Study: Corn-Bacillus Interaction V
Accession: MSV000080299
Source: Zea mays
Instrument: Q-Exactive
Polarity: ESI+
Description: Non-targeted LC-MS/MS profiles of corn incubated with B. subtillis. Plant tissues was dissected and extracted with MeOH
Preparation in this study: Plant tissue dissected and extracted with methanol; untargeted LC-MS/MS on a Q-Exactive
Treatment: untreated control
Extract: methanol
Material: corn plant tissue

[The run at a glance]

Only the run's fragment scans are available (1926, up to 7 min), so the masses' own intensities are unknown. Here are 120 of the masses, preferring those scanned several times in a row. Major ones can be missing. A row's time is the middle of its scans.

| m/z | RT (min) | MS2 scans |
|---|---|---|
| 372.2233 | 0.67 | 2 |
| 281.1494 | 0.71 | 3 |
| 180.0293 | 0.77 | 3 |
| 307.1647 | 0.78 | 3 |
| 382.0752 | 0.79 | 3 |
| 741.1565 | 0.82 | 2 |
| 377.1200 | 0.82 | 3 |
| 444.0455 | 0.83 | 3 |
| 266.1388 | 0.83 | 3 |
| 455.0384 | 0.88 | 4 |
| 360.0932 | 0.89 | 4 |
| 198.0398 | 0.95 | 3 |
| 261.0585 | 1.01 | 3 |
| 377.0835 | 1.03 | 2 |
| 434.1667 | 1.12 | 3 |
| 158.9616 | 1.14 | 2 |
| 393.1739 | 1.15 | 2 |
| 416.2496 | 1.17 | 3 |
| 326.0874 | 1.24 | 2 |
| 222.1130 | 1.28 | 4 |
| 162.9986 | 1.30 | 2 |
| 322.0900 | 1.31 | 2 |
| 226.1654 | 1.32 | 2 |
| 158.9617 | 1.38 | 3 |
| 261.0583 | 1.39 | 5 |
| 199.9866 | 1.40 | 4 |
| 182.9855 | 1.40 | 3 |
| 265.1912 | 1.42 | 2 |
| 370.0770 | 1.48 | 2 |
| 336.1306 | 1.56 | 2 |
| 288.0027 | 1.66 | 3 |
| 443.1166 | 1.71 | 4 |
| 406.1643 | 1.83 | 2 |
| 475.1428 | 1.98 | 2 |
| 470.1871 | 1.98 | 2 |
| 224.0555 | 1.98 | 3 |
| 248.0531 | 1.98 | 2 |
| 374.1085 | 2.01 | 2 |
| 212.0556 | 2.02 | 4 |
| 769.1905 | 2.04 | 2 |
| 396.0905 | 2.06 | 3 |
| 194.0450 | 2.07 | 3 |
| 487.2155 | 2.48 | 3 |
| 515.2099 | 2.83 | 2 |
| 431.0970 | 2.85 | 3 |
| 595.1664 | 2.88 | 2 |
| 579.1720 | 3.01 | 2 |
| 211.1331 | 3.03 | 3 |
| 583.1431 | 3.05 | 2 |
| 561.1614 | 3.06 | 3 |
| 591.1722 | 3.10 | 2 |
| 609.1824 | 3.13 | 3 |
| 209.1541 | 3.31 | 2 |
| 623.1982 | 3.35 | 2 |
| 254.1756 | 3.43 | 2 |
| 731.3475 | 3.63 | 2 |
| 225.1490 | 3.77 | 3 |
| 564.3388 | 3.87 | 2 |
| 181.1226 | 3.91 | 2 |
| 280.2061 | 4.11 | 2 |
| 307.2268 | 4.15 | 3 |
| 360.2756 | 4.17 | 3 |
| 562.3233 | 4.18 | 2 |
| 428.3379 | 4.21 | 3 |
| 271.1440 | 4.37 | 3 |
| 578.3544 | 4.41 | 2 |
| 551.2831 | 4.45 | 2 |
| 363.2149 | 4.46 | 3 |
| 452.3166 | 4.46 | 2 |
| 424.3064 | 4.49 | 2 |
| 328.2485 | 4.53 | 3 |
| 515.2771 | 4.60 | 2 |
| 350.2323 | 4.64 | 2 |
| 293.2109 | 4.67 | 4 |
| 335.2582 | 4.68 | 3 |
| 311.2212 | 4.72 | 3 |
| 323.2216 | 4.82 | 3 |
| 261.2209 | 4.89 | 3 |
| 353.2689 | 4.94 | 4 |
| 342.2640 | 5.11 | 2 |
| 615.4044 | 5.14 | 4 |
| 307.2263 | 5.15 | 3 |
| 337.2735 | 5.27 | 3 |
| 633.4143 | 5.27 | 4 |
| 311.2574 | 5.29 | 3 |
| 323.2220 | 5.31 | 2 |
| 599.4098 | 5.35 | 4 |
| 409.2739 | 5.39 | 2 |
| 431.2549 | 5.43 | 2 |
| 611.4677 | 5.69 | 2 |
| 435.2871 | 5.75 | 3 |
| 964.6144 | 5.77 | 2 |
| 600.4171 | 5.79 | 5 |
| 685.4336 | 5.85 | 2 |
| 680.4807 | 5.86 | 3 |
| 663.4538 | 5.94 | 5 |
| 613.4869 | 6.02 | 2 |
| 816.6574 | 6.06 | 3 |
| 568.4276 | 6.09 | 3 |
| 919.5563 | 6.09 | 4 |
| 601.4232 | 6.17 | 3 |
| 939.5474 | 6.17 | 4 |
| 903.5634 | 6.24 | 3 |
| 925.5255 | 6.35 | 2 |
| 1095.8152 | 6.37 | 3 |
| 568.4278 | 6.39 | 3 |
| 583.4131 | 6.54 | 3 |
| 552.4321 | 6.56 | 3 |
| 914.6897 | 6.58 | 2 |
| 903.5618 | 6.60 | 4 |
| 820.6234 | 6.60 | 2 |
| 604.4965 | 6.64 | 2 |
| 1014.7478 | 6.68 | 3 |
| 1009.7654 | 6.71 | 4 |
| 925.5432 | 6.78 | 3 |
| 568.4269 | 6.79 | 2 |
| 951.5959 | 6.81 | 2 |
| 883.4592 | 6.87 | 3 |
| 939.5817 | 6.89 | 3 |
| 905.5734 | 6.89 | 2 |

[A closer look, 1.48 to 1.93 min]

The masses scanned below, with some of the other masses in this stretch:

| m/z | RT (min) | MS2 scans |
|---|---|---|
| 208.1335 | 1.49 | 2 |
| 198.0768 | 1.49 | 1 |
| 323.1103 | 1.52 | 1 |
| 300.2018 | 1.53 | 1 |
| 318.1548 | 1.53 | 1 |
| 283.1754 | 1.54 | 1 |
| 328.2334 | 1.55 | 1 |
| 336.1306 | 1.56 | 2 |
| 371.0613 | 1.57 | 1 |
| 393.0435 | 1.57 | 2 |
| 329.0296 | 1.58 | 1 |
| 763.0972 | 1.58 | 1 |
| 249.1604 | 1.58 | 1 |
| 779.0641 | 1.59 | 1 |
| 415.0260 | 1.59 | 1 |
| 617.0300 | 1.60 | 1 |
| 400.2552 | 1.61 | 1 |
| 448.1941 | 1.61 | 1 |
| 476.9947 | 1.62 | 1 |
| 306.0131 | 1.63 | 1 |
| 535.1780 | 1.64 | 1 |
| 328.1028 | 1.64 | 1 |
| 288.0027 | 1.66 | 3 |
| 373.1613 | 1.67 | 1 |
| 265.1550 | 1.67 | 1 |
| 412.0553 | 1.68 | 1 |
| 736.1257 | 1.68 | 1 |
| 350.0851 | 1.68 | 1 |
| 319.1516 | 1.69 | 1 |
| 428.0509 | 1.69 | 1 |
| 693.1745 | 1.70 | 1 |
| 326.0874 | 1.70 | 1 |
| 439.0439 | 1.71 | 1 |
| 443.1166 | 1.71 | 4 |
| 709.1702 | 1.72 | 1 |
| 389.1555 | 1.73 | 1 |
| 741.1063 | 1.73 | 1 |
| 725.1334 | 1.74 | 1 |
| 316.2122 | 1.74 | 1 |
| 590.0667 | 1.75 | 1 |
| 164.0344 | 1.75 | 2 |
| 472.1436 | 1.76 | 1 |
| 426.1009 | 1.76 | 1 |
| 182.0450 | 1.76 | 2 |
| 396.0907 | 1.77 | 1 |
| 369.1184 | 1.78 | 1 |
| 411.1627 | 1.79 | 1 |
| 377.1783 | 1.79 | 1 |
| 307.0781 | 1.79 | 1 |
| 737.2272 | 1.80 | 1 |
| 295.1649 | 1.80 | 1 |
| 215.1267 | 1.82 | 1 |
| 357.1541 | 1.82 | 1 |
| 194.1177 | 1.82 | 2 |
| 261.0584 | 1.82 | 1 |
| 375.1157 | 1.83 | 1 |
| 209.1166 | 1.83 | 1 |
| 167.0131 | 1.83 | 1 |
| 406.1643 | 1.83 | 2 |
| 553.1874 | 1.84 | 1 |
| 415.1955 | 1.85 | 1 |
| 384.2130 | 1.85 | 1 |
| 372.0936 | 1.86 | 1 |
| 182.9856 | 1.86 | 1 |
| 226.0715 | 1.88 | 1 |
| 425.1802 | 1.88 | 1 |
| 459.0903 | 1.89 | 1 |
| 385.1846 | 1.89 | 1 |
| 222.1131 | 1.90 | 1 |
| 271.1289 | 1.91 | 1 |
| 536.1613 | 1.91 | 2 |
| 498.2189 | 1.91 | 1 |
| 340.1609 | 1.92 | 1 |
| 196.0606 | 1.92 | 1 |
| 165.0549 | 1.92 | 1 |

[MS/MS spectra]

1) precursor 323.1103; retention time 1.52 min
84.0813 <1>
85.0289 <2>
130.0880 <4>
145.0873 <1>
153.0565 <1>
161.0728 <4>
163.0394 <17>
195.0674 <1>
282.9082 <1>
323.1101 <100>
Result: Best ion formula, uncertain: C14H20NaO7+. This ion alone may not settle the call.
Peak assignments:
  85.0289: C4H5O2+
  163.0394: C9H7O3+
  323.1101: C14H20NaO7+ (precursor)

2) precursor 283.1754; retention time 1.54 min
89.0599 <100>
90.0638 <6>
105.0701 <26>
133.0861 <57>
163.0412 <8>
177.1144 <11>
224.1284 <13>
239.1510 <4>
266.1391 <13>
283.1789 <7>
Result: Likely Hexaethylene glycol, OCCOCCOCCOCCOCCOCCO (C12H26O7, [M+H]+). Likely class: Organooxygen compounds.
Ranked candidates for C12H26O7 [M+H]+:
  0.80 Hexaethylene glycol, OCCOCCOCCOCCOCCOCCO
  0.20 something else
Peak assignments:
  89.0599: C4H9O2+ (*CCOCCO)
  105.0701: C8H9+
  133.0861: C6H13O3+ (*CCOCCOCCO)

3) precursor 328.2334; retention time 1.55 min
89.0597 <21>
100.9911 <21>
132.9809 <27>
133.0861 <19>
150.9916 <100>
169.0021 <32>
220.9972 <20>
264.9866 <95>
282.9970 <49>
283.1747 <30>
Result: Best ion formula, uncertain: C14H34NO7+. A better scan would help confirm this. Much of the strong signal is not assigned to this ion.

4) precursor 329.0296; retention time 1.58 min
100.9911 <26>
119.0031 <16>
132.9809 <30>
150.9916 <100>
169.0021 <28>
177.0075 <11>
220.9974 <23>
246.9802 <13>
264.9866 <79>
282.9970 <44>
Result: Probably not a sample metabolite as such: calcium adduct ion, CaC10H13N2O8+.

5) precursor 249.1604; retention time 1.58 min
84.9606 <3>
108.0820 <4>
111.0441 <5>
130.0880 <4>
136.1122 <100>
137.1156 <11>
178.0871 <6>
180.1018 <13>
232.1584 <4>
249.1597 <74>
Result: Ranked ion formulas (unconfirmed): C14H21N2O2+ 0.63. Top candidate: [M+H]+ of C14H20N2O2. Assuming C14H21N2O2+: fragments: 180.1018 C10H14NO2+, 178.0871 C10H12NO2+, 136.1122 C9H14N+, 111.0441 C6H7O2+. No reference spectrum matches.

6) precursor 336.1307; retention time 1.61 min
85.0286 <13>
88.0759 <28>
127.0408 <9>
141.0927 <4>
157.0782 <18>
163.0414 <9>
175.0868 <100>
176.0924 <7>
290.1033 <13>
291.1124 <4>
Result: By mass alone: 88.0759 C4H10NO+, 85.0286 C4H5O2+. No confident formula. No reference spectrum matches.

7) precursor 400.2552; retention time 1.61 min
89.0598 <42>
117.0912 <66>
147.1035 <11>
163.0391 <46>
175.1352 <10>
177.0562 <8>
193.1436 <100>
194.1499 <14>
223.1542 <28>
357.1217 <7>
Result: By mass alone: 117.0912 C6H13O2+, 89.0598 C4H9O2+. Possible markers: 89.0598 (polyethylene glycol unit). No confident formula. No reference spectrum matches.

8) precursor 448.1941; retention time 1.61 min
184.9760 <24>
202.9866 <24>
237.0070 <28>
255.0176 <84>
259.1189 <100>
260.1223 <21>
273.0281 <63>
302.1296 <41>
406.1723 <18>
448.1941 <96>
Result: Best ion formula, uncertain: C19H26N7O6+.
Peak assignments:
  273.0281: C13H7NO6+•
  406.1723: C18H24N5O6+
  448.1941: C19H26N7O6+ (precursor)

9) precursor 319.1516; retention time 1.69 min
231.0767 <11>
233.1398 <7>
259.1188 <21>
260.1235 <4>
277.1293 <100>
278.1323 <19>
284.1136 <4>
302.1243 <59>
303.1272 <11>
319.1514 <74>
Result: Best ion formula, uncertain: C14H19N6O3+.
Peak assignments:
  231.0767: C12H11N2O3+
  233.1398: C12H17N4O+
  259.1188: C13H15N4O2+
  277.1293: C13H17N4O3+
  284.1136: C14H14N5O2+
  302.1243: C14H16N5O3+
  319.1514: C14H19N6O3+ (precursor)

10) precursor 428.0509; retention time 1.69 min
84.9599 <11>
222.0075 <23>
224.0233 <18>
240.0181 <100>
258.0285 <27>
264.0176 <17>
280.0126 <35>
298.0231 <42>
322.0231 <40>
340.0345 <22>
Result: No confident formula. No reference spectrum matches.

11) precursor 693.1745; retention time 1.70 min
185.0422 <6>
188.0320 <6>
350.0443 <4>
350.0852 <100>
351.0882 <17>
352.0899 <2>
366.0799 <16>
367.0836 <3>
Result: No confident formula. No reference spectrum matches.

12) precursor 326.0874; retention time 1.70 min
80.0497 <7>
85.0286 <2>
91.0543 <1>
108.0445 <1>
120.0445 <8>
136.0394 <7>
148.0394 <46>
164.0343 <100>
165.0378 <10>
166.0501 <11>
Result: Likely formula C14H15NO8 ([M+H]+, ion C14H16NO8+).
Ranked candidates:
  0.19 DIBOA + O-Hex, O=C1C(OC2OC(CO)C(O)C(O)C2O)Oc2ccccc2N1O as [M+H-H2O]+
  0.08 O=C1C(O)Oc2ccccc2N1OC1OC(CO)C(O)C(O)C1O as [M+H-H2O]+
  0.03 O=C1Nc2ccc(OC3OC(CO)C(O)C(O)C3O)cc2C1=O as [M+H]+ (in silico)
  0.70 something else
Peak assignments:
  80.0497: C5H6N+
  120.0445: C7H6NO+
  136.0394: C7H6NO2+
  148.0394: C8H6NO2+
  164.0343: C8H6NO3+
  166.0501: C8H8NO3+

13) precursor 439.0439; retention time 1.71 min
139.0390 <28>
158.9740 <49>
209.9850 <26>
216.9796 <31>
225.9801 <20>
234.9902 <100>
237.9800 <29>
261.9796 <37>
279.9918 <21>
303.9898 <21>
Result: Likely inorganic or metal-containing ion.

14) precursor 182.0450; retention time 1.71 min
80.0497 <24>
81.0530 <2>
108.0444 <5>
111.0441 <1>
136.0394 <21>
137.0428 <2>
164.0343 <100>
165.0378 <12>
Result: Tentative: DIBOA (C8H7NO4, [M+H]+), O=C1C(O)Oc2ccccc2N1O, or a close isomer. Compound class: Organoheterocyclic compounds > Benzoxazines.
Peak assignments:
  80.0497: C5H6N+
  108.0444: C6H6NO+
  136.0394: C7H6NO2+
  164.0343: C8H6NO3+

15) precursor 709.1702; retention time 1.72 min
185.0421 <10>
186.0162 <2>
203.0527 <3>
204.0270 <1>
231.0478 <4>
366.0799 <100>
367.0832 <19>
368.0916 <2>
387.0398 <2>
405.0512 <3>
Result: Best ion formula, uncertain: C28H34N2NaO18+.
Peak assignments:
  185.0421: C6H10NaO5+
  366.0799: C14H17NNaO9+

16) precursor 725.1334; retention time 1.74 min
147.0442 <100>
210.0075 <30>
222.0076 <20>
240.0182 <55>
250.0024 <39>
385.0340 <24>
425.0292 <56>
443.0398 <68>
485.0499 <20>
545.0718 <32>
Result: Precursor loses C6H12O6 to 545.0718. No confident formula. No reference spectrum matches.

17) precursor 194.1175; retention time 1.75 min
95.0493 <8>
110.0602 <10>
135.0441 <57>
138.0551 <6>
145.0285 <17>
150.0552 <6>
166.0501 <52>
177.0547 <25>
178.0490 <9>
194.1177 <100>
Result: Best ion formula, uncertain: C11H16NO2+.

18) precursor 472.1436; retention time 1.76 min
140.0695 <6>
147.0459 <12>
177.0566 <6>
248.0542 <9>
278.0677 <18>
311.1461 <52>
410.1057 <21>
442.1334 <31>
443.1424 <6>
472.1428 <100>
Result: Precursor loses CH2O to 442.1334. No confident formula. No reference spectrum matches.

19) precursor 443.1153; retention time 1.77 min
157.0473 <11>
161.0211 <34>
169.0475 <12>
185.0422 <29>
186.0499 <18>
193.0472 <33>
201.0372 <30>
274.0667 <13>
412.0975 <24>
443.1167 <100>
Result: Likely formula C17H24O12 ([M+Na]+, ion C17H24NaO12+).
Peak assignments:
  157.0473: C5H10NaO4+
  161.0211: C7H6NaO3+
  169.0475: C6H10NaO4+
  185.0422: C6H10NaO5+
  193.0472: C8H10NaO4+
  201.0372: C6H10NaO6+
  412.0975: C16H21NaO11+•
  443.1167: C17H24NaO12+ (precursor)

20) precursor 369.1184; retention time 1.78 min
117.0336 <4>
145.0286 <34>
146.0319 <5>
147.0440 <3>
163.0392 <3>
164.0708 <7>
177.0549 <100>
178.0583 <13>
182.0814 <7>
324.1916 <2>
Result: [M+H]+ of C17H20O9; best candidate, uncertain: 3-O-Feruloylquinic acid, COc1cc(C=CC(=O)OC2CC(O)(C(=O)O)CC(O)C2O)ccc1O. Likely class: Organooxygen compounds.
Ranked candidates for C17H20O9 [M+H]+:
  0.68 3-O-Feruloylquinic acid, COc1cc(C=CC(=O)OC2CC(O)(C(=O)O)CC(O)C2O)ccc1O
  0.08 COc1ccc(C=CC(=O)OC2CC(O)(C(=O)O)CC(O)C2O)cc1O
  0.04 4-Feruloylquinic acid, COc1cc(C=CC(=O)OC2C(O)CC(O)(C(=O)O)CC2O)ccc1O
  0.20 something else
Peak assignments:
  117.0336: C8H5O+
  145.0286: C9H5O2+
  177.0549: C10H9O3+

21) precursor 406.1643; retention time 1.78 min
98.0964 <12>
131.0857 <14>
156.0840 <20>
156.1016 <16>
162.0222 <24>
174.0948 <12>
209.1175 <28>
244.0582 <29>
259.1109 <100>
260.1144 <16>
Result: Likely formula C16H27N3O7S ([M+H]+, ion C16H28N3O7S+). Likely class: Carboxylic acids and derivatives. A better scan would help confirm this.
Ranked candidates for C16H27N3O7S [M+H]+:
  0.30 CCCC(CC=O)SCC(NC(=O)CCC(N)C(=O)O)C(=O)NCC(=O)O
  0.70 something else
Peak assignments:
  98.0964: C6H12N+
  131.0857: C10H11+
  156.0840: C8H14NS+
  156.1016: C8H14NO2+
  162.0222: C5H8NO3S+
  174.0948: C8H16NOS+
  209.1175: C12H17O3+
  244.0582: C10H12O7+•
  259.1109: C11H19N2O3S+

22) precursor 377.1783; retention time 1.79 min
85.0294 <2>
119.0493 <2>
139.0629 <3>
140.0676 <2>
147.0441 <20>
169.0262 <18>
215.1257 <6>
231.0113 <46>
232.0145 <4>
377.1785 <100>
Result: Best ion formula, uncertain: C15H30NaO9+.

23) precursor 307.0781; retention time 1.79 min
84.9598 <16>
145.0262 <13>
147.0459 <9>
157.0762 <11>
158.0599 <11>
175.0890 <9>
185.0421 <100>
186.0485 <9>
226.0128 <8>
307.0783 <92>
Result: Tentatively Benzoyl-beta-D-glucoside, O=C(OC1OC(CO)C(O)C(O)C1O)c1ccccc1 or a related isomer (C13H16O7, [M+Na]+). This ion alone may not settle the call.
Peak assignments:
  145.0262: C7H6NaO2+
  185.0421: C6H10NaO5+
  307.0783: C13H16NaO7+ (precursor)

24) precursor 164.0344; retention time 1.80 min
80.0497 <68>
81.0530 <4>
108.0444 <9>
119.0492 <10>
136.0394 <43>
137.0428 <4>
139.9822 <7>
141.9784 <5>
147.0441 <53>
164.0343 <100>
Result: Comes out with scan 14, and together they fit one molecule, C8H7NO4, as [M+H]+ there and [M+H-H2O]+ here. So this ion is probably C8H6NO3+.
Peak assignments:
  80.0497: C5H6N+
  108.0444: C6H6NO+
  136.0394: C7H6NO2+
  164.0343: C8H6NO3+ (precursor)

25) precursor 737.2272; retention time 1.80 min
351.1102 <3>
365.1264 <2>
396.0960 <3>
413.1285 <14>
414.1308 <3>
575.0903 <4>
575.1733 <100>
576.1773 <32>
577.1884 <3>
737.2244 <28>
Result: Likely formula C32H42O18 ([M+Na]+, ion C32H42NaO18+).
Peak assignments:
  575.0903: C22H23O18+
  575.1733: C26H32NaO13+
  737.2244: C32H42NaO18+ (precursor)

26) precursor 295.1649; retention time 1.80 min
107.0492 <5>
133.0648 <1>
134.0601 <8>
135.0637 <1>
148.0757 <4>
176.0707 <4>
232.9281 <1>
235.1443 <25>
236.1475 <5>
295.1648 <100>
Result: Tentatively H-Tyr-Leu-OH, CC(C)CC(NC(=O)C(N)Cc1ccc(O)cc1)C(=O)O or a related isomer (C15H22N2O4, [M+H]+). Likely class: Carboxylic acids and derivatives. A better scan would help confirm this.
Ranked candidates for C15H22N2O4 [M+H]+:
  0.05 H-Tyr-Leu-OH, CC(C)CC(NC(=O)C(N)Cc1ccc(O)cc1)C(=O)O
  0.05 H-Tyr-Ile-OH, CCC(C)C(NC(=O)C(N)Cc1ccc(O)cc1)C(=O)O
  0.03 CCCCC(NC(=O)C(N)Cc1ccc(O)cc1)C(=O)O
  0.87 something else
Peak assignments:
  107.0492: C7H7O+
  134.0601: C8H8NO+
  148.0757: C9H10NO+
  176.0707: C10H10NO2+
  235.1443: C13H19N2O2+
  295.1648: C15H23N2O4+ (precursor)

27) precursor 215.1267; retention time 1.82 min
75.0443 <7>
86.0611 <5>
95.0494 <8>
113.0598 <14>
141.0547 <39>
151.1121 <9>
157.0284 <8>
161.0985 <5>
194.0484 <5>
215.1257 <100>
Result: By mass alone: 151.1121 C10H15O+, 141.0547 C7H9O3+, 113.0598 C6H9O2+, 95.0494 C6H7O+, 75.0443 C3H7O2+. No confident formula. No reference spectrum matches.

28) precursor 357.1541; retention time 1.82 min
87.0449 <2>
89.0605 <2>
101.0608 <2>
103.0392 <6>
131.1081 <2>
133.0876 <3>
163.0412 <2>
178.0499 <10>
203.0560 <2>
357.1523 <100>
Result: By mass alone: 103.0392 C4H7O3+, 89.0605 C4H9O2+, 87.0449 C4H7O2+. Possible markers: 89.0605 (polyethylene glycol unit). No confident formula. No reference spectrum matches.

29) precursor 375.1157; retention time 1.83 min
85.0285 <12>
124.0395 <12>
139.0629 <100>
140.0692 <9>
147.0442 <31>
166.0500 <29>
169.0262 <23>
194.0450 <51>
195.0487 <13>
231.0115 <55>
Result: By mass alone: 124.0395 C6H6NO2+, 85.0285 C4H5O2+. No confident formula. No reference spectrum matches.

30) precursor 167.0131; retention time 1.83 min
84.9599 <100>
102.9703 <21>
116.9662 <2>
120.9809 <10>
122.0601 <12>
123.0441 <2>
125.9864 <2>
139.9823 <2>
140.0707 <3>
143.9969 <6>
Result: Likely inorganic or metal-containing ion.

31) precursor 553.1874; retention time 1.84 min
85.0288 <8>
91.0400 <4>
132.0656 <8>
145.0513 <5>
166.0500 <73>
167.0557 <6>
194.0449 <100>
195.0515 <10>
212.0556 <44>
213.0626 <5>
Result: Tentatively DIBOA dihexose, COc1ccc2c(c1)OC(OC1OC(CO)C(O)C(OC3OC(CO)C(O)C(O)C3O)C1O)C(=O)N2O or a related isomer (C21H29NO15, [M+NH4]+). Likely class: Benzoxazines.
Ranked candidates for C21H29NO15 [M+NH4]+:
  0.26 DIBOA dihexose, COc1ccc2c(c1)OC(OC1OC(CO)C(O)C(OC3OC(CO)C(O)C(O)C3O)C1O)C(=O)N2O
  0.13 COc1ccc2c(c1)OC(OC1OC(CO)C(O)C(O)C1O)C(=O)N2OC1OC(CO)C(O)C(O)C1O
  0.05 COc1ccc2c(c1)OC(OC1OC(COC3OC(CO)C(O)C(O)C3O)C(O)C(O)C1O)C(=O)N2O (in silico)
  0.03 COc1ccc2c(c1)OC(OC1OC(CO)C(OC3OC(CO)C(O)C(O)C3O)C(O)C1O)C(=O)N2O (in silico)
  0.03 DIMBOA + O-Hex-Hex, COc1ccc2c(c1)OC(OC1OC(CO)C(O)C(O)C1OC1OC(CO)C(O)C(O)C1O)C(=O)N2O (in silico)
  0.50 something else
Peak assignments:
  85.0288: C4H5O2+
  91.0400: C3H7O3+
  132.0656: C5H10NO3+
  166.0500: C8H8NO3+
  194.0449: C9H8NO4+
  212.0556: C9H10NO5+

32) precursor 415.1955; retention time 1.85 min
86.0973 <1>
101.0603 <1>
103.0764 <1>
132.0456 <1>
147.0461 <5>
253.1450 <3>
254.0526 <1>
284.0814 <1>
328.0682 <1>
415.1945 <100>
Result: By mass alone: 101.0603 C5H9O2+, 86.0973 C5H12N+. Possible markers: 86.0973 (leucine or isoleucine immonium). No confident formula. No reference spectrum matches.

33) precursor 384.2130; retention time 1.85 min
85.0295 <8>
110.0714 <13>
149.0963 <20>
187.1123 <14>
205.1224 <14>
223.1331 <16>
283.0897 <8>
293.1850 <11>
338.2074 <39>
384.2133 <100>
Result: Precursor loses CH2O2 to 338.2074. Ranked ion formulas (unconfirmed): C18H30N3O6+ 0.88. Top candidate: [M+H]+ of C18H29N3O6. Assuming C18H30N3O6+: assigned product ions: 338.2074 C17H28N3O4+, 293.1850 C16H25N2O3+, 223.1331 C13H19O3+, 205.1224 C13H17O2+, 187.1123 C13H15O+, 149.0963 C10H13O+, 110.0714 C5H8N3+. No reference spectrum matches.

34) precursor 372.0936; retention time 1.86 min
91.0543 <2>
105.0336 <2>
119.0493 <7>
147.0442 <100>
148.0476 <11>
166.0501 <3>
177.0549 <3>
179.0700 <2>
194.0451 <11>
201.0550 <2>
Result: Best ion formula, uncertain: C15H18NO10+.
Peak assignments:
  119.0493: C8H7O+
  147.0442: C9H7O2+
  194.0451: C9H8NO4+

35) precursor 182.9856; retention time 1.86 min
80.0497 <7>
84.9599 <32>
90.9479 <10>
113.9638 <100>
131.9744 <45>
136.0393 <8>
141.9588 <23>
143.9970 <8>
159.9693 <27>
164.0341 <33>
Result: Likely inorganic or metal-containing ion.

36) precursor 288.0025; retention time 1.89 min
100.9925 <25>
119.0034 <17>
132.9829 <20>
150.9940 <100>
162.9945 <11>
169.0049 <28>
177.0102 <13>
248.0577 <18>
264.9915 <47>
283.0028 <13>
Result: Probably not a sample metabolite as such: calcium adduct ion, CaC9H9N2O5Na+.

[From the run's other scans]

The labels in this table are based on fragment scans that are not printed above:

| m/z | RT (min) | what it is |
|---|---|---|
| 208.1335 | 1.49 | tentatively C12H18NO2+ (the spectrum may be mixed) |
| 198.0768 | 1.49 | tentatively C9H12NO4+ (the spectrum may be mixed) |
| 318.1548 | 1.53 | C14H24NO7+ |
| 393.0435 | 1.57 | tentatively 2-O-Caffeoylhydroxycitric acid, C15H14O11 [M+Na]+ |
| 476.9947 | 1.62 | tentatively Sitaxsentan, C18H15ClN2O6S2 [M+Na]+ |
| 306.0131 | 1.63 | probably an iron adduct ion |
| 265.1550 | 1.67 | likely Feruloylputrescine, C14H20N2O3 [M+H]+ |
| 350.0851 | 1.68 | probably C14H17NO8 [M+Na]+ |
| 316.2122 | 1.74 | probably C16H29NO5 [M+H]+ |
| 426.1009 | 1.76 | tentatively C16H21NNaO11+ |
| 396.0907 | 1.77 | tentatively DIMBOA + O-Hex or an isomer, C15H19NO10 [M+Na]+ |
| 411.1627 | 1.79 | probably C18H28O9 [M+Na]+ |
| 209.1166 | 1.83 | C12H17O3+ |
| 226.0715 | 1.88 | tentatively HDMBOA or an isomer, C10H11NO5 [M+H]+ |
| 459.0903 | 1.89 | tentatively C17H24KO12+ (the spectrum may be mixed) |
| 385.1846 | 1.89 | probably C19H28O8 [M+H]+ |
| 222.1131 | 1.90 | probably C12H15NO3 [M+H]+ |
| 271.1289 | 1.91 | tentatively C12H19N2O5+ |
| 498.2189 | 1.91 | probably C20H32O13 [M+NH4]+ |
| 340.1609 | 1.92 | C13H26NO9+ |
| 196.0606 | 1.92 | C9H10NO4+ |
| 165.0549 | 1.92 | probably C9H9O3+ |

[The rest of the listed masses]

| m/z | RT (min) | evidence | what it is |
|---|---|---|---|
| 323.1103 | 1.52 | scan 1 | tentatively C14H20NaO7+ |
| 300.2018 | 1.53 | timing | probably [M+NH4]+ of the molecule that gives 283.1754 (likely Hexaethylene glycol), usually a lab contaminant |
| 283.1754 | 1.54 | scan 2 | likely Hexaethylene glycol, C12H26O7 [M+H]+, usually a lab contaminant |
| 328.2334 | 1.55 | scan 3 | tentatively C14H34NO7+ (the spectrum may be mixed) |
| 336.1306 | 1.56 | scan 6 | unlabelled |
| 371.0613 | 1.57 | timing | probably [M+H]+ of the molecule that gives 393.0435 (tentatively 2-O-Caffeoylhydroxycitric acid) |
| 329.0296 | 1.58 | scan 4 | probably a calcium adduct ion |
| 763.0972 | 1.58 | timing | probably [2M+Na]+ of the molecule that gives 393.0435 (tentatively 2-O-Caffeoylhydroxycitric acid) |
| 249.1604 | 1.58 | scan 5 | unlabelled |
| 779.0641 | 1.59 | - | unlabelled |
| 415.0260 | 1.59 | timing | probably [M+2Na-H]+ of the molecule that gives 393.0435 (tentatively 2-O-Caffeoylhydroxycitric acid) |
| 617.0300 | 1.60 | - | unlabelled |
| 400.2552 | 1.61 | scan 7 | unlabelled |
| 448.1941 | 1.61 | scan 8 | tentatively C19H26N7O6+ |
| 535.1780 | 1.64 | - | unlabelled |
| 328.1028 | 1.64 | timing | probably [M+H]+ of the molecule that gives 350.0851 (C14H17NO8) |
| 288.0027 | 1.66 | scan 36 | probably a calcium adduct ion |
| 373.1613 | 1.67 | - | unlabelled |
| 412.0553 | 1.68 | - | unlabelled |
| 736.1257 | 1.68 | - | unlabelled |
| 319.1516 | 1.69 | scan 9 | tentatively C14H19N6O3+ |
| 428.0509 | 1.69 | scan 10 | unlabelled |
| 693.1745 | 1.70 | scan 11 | unlabelled |
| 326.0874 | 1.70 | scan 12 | probably C14H15NO8 [M+H]+ |
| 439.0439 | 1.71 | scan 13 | probably an inorganic or metal-containing ion |
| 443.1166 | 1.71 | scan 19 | probably C17H24O12 [M+Na]+ |
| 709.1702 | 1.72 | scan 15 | tentatively C28H34N2NaO18+ |
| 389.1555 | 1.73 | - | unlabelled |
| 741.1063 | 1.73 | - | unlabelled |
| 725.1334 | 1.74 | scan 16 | unlabelled |
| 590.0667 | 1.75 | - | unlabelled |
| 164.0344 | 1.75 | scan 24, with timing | probably [M+H-H2O]+ of the molecule that gives 182.0450 (tentatively DIBOA or an isomer) |
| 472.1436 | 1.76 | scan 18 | unlabelled |
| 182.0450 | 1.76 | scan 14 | tentatively DIBOA or an isomer, C8H7NO4 [M+H]+ |
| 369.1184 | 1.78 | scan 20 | tentatively 3-O-Feruloylquinic acid, C17H20O9 [M+H]+ |
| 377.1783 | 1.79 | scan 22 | tentatively C15H30NaO9+ |
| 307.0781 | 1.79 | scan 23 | tentatively Benzoyl-beta-D-glucoside or an isomer, C13H16O7 [M+Na]+ |
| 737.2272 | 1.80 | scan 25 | probably C32H42O18 [M+Na]+ |
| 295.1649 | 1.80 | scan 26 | tentatively H-Tyr-Leu-OH or an isomer, C15H22N2O4 [M+H]+ |
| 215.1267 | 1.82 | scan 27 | unlabelled |
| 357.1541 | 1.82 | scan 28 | unlabelled |
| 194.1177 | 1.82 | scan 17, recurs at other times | tentatively C11H16NO2+ (perhaps background, or a peak's tail) |
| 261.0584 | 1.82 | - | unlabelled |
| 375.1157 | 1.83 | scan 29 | unlabelled |
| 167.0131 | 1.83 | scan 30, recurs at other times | probably an inorganic or metal-containing ion (perhaps background, or a peak's tail) |
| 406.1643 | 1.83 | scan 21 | probably C16H27N3O7S [M+H]+ |
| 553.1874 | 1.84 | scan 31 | tentatively DIBOA dihexose or an isomer, C21H29NO15 [M+NH4]+ |
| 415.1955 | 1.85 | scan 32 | unlabelled |
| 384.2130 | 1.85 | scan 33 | unlabelled |
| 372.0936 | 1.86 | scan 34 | tentatively C15H18NO10+ |
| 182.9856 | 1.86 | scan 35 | probably an inorganic or metal-containing ion |
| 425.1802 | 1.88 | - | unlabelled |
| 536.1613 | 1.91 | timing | probably [M+H]+ of the molecule that gives 553.1874 (tentatively DIBOA dihexose or an isomer) |

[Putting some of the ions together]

- At 1.54 min, 2 masses probably come from one molecule, likely Hexaethylene glycol (C12H26O7), usually a lab contaminant: 283.1754 [M+H]+ and 300.2018 [M+NH4]+.
- At 1.57 min, 4 masses probably come from one molecule, tentatively 2-O-Caffeoylhydroxycitric acid (C15H14O11): 393.0435 [M+Na]+, 371.0613 [M+H]+, 415.0260 [M+2Na-H]+ and 763.0972 [2M+Na]+.
- At 1.68 min, 2 masses probably come from one molecule, C14H17NO8: 350.0851 [M+Na]+ and 328.1028 [M+H]+.
- At 1.76 min, 2 masses probably come from one molecule, tentatively DIBOA or an isomer (C8H7NO4): 182.0450 [M+H]+ and 164.0344 [M+H-H2O]+.
- At 1.84 min, 2 masses probably come from one molecule, tentatively DIBOA dihexose or an isomer (C21H29NO15): 553.1874 [M+NH4]+ and 536.1613 [M+H]+.